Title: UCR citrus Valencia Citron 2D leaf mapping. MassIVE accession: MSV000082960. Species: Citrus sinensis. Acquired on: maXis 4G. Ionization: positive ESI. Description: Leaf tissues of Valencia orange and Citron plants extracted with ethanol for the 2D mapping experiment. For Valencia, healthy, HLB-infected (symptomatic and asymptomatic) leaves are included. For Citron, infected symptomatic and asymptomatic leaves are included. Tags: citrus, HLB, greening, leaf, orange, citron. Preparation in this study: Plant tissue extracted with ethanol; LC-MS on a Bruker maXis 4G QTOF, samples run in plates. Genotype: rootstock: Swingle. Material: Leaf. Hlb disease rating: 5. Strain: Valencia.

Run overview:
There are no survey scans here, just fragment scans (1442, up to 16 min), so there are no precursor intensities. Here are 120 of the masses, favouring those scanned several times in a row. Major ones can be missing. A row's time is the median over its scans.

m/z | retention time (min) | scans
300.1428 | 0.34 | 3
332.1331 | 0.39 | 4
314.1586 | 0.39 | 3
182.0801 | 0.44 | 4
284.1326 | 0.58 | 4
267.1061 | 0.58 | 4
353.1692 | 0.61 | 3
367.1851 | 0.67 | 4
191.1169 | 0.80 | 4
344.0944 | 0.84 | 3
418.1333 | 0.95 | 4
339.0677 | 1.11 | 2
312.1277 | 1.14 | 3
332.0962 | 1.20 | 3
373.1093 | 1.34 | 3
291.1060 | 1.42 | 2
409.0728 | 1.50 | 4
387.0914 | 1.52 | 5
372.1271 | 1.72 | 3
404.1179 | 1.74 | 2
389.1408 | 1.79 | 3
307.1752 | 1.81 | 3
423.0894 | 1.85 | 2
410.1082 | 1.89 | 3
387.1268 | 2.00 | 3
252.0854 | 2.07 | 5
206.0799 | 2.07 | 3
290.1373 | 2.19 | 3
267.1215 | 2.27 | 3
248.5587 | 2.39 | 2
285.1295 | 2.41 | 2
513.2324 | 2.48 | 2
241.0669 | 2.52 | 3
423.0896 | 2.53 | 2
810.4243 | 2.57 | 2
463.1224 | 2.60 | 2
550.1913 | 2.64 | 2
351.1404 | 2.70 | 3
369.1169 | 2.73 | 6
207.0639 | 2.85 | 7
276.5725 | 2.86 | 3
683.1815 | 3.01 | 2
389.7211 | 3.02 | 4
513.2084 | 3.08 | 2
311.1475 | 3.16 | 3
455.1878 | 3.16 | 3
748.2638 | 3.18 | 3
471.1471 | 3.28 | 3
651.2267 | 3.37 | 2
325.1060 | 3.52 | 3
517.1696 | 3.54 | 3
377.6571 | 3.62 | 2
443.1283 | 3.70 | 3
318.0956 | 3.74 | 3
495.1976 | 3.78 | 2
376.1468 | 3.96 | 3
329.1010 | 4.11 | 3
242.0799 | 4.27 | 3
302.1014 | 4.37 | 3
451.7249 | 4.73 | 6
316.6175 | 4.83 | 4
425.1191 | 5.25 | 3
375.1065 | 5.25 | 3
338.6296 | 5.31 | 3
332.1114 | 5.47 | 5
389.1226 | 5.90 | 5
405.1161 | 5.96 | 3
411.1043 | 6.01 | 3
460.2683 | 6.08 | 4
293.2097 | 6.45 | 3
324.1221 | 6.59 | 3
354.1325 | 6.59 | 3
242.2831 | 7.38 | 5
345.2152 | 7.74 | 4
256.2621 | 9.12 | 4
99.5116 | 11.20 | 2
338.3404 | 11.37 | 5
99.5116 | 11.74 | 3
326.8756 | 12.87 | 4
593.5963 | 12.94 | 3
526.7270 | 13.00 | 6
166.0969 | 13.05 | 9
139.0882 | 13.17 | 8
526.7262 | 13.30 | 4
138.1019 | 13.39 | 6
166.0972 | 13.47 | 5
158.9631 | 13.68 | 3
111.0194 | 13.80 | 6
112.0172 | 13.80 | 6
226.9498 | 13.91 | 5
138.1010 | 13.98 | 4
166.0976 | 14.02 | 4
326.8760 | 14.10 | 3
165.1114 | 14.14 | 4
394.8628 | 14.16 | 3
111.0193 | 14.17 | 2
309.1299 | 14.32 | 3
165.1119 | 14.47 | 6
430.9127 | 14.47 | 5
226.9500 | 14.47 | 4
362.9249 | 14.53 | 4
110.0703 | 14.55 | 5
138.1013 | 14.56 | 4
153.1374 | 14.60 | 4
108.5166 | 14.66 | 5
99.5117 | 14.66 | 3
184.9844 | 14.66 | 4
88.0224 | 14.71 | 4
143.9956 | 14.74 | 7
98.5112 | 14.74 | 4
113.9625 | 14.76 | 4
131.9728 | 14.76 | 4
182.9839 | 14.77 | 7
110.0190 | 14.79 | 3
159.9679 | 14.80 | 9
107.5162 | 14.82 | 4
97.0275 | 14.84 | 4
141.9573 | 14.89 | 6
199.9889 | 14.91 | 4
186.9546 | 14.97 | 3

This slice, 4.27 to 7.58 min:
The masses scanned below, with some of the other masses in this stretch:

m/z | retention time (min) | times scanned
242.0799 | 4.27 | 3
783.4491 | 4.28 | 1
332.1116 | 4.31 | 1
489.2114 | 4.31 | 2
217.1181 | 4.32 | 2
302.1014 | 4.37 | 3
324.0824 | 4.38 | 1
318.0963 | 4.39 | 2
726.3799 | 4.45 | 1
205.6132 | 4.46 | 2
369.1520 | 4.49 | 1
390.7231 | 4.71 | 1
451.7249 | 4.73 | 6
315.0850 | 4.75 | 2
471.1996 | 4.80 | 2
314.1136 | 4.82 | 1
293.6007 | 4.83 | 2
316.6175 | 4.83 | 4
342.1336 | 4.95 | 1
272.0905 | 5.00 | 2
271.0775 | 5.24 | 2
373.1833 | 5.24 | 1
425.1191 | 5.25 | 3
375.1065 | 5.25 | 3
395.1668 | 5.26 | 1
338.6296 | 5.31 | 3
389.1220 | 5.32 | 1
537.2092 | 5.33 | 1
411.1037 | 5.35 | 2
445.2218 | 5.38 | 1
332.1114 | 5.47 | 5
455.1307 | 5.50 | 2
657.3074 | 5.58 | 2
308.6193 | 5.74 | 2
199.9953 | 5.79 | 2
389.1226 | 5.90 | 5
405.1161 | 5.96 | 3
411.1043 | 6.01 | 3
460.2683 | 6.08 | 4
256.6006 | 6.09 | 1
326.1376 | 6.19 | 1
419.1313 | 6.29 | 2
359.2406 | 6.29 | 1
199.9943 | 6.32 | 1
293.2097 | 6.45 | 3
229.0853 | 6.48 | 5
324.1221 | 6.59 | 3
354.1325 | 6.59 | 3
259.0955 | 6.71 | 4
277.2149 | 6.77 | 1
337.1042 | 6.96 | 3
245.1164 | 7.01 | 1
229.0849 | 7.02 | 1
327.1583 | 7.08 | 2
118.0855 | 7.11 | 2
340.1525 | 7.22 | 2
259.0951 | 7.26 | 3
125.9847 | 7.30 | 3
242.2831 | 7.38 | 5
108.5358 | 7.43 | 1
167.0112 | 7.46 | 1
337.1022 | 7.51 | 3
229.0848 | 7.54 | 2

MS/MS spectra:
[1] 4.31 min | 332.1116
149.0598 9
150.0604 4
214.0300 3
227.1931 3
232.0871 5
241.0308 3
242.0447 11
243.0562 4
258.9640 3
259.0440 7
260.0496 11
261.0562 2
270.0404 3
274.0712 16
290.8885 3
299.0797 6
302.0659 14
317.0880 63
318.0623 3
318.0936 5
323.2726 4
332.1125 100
Ion C17H18NO6+, likely [M+H]+ of C17H17NO6; structure open.
Assigned peaks:
  m/z 149.0598 C9H9O2+ (C8H9NO4 lost)
  m/z 242.0447 C13H8NO4+ (C4H10O2 lost)
  m/z 270.0404 C14H8NO5+
  m/z 274.0712 C14H12NO5+ (C3H6O lost)
  m/z 302.0659 C15H12NO6+ (C2H6 lost)
  m/z 332.1125 C17H18NO6+ (precursor)

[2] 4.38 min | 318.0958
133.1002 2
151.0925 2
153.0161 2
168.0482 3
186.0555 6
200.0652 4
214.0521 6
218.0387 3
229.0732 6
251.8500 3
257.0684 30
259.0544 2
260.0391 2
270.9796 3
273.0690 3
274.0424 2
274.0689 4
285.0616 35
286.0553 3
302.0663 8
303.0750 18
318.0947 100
Ion C16H16NO6+, likely [M+H]+ of C16H15NO6; structure open. Class: Quinolines and derivatives.
Assigned peaks:
  m/z 133.1002 C10H13+ (C6H3NO6 lost)
  m/z 153.0161 C7H5O4+ (C9H11NO2 lost)
  m/z 168.0482 C4H10NO6+ (C12H6 lost)
  m/z 186.0555 C11H8NO2+ (C5H8O4 lost)
  m/z 274.0689 C14H12NO5+ (C2H4O lost)
  m/z 302.0663 C15H12NO6+ (CH4 lost)
  m/z 318.0947 C16H16NO6+ (precursor)

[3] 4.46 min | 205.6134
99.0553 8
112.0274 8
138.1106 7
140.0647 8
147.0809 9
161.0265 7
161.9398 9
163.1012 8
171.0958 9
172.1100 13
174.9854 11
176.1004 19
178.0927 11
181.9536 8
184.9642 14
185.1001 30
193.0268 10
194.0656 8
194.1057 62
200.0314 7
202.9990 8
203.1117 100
No annotation.

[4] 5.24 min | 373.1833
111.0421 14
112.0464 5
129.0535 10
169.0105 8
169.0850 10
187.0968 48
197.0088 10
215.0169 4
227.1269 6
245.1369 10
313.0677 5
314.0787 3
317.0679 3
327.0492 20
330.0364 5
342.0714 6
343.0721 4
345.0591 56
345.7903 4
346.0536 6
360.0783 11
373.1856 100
The ion is C18H29O8+. A better scan would help confirm this.

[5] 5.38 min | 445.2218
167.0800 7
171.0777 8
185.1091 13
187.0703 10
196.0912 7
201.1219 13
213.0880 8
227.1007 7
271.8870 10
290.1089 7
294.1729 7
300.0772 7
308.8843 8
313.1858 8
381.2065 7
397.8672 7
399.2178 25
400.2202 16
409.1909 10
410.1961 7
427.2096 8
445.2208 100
Neutral losses: H2O to 427.2096, CH2O2 + H2O to 381.2065. Tentative formulas, best first: C23H30FN4O4+, score 0.10.

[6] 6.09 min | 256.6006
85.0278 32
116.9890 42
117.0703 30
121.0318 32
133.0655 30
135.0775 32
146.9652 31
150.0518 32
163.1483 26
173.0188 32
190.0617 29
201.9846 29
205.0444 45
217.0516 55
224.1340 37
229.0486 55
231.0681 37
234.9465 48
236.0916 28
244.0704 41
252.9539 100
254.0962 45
No confident match or formula.

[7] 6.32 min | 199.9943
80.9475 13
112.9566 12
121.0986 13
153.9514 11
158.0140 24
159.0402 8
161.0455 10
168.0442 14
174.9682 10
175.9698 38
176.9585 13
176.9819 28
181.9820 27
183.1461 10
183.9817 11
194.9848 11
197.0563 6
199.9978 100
Neutral losses: H2O to 181.9820, C2H6O to 153.9514.

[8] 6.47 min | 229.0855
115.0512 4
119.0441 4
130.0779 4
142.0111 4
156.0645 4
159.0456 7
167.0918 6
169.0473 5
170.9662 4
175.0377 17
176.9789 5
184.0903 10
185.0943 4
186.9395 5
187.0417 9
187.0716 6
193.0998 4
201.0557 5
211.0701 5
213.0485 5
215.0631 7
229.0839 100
The ion is C14H13O3+.

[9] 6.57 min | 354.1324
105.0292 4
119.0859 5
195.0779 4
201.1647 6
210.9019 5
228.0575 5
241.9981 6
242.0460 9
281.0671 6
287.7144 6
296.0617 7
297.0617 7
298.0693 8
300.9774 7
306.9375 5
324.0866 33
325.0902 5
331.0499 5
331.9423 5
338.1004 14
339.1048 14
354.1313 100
The ion is C20H20NO5+. A better scan would help confirm this.

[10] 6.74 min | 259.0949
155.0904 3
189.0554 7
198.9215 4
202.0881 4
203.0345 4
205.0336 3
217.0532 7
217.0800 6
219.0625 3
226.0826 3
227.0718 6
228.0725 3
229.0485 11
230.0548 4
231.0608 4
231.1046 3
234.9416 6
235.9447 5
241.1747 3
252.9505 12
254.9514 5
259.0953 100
The ion is C15H15O4+. A better scan would help confirm this.

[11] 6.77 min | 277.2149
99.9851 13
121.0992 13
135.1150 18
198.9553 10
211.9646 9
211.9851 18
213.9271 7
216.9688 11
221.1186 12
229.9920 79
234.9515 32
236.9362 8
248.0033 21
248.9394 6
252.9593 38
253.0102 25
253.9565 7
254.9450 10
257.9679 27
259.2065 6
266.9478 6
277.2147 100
The ion is C18H29O2+. A better scan would help confirm this. Much of the strong signal is not assigned to this ion.

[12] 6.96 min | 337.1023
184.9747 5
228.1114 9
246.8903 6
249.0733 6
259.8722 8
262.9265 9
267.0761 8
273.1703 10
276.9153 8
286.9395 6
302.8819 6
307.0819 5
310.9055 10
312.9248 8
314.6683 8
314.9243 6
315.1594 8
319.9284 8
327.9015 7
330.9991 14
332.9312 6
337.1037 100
Tentative composition C18H18NaO5+. Another ion of the same compound would help confirm this.

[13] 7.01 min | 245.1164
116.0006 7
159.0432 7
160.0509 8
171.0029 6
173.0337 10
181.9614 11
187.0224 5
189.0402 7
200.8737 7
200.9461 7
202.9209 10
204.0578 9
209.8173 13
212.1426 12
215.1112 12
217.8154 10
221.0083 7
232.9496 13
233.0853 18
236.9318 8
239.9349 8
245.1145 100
Tentative composition C15H17O3+. A better scan would help confirm this.

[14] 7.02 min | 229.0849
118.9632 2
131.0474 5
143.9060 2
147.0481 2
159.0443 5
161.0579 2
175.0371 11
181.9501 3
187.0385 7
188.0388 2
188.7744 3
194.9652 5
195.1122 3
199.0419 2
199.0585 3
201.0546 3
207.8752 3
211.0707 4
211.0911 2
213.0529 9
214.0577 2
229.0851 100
Tentative composition C14H13O3+.
Possible structures (probability):
  Marmesin, CC(C)(O)C1Cc2cc3ccc(=O)oc3cc2O1 as [M+H-H2O]+, p=7%
  Seselin, CC1(C)C=Cc2c(ccc3ccc(=O)oc23)O1 as [M+H]+, p=6%
  not listed, p=87%
Assigned peaks:
  m/z 131.0474 C9H7O+ (C5H6O2 lost)
  m/z 159.0443 C10H7O2+ (C4H6O lost)
  m/z 161.0579 C10H9O2+ (C4H4O lost)
  m/z 175.0371 C10H7O3+ (C4H6 lost)
  m/z 187.0385 C11H7O3+ (C3H6 lost)
  m/z 201.0546 C12H9O3+ (C2H4 lost)
  m/z 213.0529 C13H9O3+ (CH4 lost)
  m/z 229.0851 C14H13O3+ (precursor)

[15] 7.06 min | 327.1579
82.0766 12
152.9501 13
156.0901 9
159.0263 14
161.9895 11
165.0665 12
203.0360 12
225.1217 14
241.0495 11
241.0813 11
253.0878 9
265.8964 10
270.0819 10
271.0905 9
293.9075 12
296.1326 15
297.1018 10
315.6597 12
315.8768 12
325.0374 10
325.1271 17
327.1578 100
Tentative composition C20H23O4+. A better scan would help confirm this. Much of the strong signal is not assigned to this ion.

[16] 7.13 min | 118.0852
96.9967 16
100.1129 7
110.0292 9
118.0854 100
The ion is C5H12NO2+. A better scan would help confirm this.

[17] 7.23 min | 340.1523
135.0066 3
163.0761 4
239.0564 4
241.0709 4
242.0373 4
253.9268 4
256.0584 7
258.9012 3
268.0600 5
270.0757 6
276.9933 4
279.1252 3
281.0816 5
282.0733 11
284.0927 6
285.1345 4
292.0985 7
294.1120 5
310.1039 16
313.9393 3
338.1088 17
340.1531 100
Tentative composition C20H22NO4+. A better scan would help confirm this.

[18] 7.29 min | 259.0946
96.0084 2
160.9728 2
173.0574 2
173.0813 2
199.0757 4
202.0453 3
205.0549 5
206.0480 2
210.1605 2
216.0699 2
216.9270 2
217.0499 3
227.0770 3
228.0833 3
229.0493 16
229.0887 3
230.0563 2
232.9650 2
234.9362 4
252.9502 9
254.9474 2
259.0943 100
The ion is C15H15O4+. A better scan would help confirm this.

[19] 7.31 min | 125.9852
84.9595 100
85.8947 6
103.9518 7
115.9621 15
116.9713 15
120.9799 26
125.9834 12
Likely inorganic or metal-containing ion.

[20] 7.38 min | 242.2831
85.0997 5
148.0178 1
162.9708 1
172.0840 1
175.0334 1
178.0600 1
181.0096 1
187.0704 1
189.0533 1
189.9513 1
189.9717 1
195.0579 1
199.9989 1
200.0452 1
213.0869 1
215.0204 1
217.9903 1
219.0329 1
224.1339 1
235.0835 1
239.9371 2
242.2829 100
Tentative composition C16H36N+.

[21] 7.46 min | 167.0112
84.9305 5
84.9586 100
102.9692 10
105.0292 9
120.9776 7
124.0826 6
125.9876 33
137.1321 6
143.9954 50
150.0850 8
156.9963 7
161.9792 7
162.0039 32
Likely inorganic or metal-containing ion.

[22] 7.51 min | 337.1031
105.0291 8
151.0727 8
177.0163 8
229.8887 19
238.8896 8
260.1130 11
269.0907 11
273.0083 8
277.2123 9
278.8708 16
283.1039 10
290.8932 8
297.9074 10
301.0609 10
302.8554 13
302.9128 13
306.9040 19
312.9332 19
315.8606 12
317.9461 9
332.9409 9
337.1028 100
Tentative composition C18H18NaO5+. Another ion of the same compound would help confirm this. Much of the strong signal is not assigned to this ion.

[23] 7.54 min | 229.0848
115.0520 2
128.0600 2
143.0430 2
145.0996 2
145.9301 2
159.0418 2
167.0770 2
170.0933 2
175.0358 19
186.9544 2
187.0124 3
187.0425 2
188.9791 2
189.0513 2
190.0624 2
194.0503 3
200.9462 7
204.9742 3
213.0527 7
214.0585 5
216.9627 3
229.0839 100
The ion is C14H13O3+. A better scan would help confirm this.

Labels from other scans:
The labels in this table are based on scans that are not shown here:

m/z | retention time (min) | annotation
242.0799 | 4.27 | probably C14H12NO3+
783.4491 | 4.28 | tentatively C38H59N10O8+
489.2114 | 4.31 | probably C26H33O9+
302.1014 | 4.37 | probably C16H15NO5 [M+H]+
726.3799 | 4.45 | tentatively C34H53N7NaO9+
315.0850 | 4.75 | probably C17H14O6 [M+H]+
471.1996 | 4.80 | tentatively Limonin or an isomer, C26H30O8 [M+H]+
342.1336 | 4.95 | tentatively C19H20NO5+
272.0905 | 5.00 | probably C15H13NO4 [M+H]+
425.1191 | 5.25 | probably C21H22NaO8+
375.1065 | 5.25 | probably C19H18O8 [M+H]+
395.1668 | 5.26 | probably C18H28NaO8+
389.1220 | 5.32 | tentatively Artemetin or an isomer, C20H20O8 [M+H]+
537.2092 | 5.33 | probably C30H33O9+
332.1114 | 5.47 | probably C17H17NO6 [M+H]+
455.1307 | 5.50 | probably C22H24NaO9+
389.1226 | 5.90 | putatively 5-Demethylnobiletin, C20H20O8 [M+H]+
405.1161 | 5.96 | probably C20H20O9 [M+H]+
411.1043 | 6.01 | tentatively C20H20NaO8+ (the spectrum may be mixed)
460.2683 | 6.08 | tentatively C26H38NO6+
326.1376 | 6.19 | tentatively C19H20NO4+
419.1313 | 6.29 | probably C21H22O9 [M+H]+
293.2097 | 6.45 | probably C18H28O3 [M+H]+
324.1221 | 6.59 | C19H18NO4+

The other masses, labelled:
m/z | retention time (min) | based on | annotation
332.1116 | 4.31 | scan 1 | probably C17H17NO6 [M+H]+
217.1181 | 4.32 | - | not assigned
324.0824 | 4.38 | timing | probably [M+Na]+ of the molecule that gives 302.1014 (C16H15NO5)
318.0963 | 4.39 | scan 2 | probably C16H15NO6 [M+H]+
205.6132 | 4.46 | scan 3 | not assigned
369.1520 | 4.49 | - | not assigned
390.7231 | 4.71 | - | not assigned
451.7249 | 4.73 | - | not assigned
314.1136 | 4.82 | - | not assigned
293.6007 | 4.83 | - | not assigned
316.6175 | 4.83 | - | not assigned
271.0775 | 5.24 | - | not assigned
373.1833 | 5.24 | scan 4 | probably C18H29O8+
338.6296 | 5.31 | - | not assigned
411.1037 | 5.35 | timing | probably [M+Na]+ of the molecule that gives 389.1220 (tentatively Artemetin or an isomer)
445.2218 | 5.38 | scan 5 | not assigned
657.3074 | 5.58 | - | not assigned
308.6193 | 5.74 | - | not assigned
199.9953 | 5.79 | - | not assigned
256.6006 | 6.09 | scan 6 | not assigned
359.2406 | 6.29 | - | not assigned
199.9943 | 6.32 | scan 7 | not assigned
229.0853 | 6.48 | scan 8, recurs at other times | probably C14H13O3+ (perhaps background, or a peak's tail)
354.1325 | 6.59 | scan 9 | probably C20H20NO5+
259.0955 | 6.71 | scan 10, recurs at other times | probably C15H15O4+ (perhaps background, or a peak's tail)
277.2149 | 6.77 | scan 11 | probably C18H29O2+ (the spectrum may be mixed)
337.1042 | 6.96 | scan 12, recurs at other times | tentatively C18H18NaO5+ (perhaps background, or a peak's tail)
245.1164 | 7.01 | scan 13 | tentatively C15H17O3+
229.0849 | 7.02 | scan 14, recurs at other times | tentatively C14H13O3+ (perhaps background, or a peak's tail)
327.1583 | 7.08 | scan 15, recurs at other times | tentatively C20H23O4+ (the spectrum may be mixed) (perhaps background, or a peak's tail)
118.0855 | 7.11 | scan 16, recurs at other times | probably C5H12NO2+ (perhaps background, or a peak's tail)
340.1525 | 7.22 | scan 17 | tentatively C20H22NO4+
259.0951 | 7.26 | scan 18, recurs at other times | probably C15H15O4+ (perhaps background, or a peak's tail)
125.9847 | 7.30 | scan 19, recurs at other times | probably an inorganic or metal-containing ion (perhaps background, or a peak's tail)
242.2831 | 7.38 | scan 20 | tentatively C16H36N+
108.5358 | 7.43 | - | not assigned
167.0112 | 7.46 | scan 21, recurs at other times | probably an inorganic or metal-containing ion (perhaps background, or a peak's tail)
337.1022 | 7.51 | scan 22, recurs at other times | tentatively C18H18NaO5+ (the spectrum may be mixed) (perhaps background, or a peak's tail)
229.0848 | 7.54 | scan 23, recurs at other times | probably C14H13O3+ (perhaps background, or a peak's tail)

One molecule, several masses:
- At 4.37 min, 2 masses probably come from one molecule, C16H15NO5: 302.1014 [M+H]+ and 324.0824 [M+Na]+.
- At 5.32 min, 2 masses probably come from one molecule, tentatively Artemetin or an isomer (C20H20O8): 389.1220 [M+H]+ and 411.1037 [M+Na]+.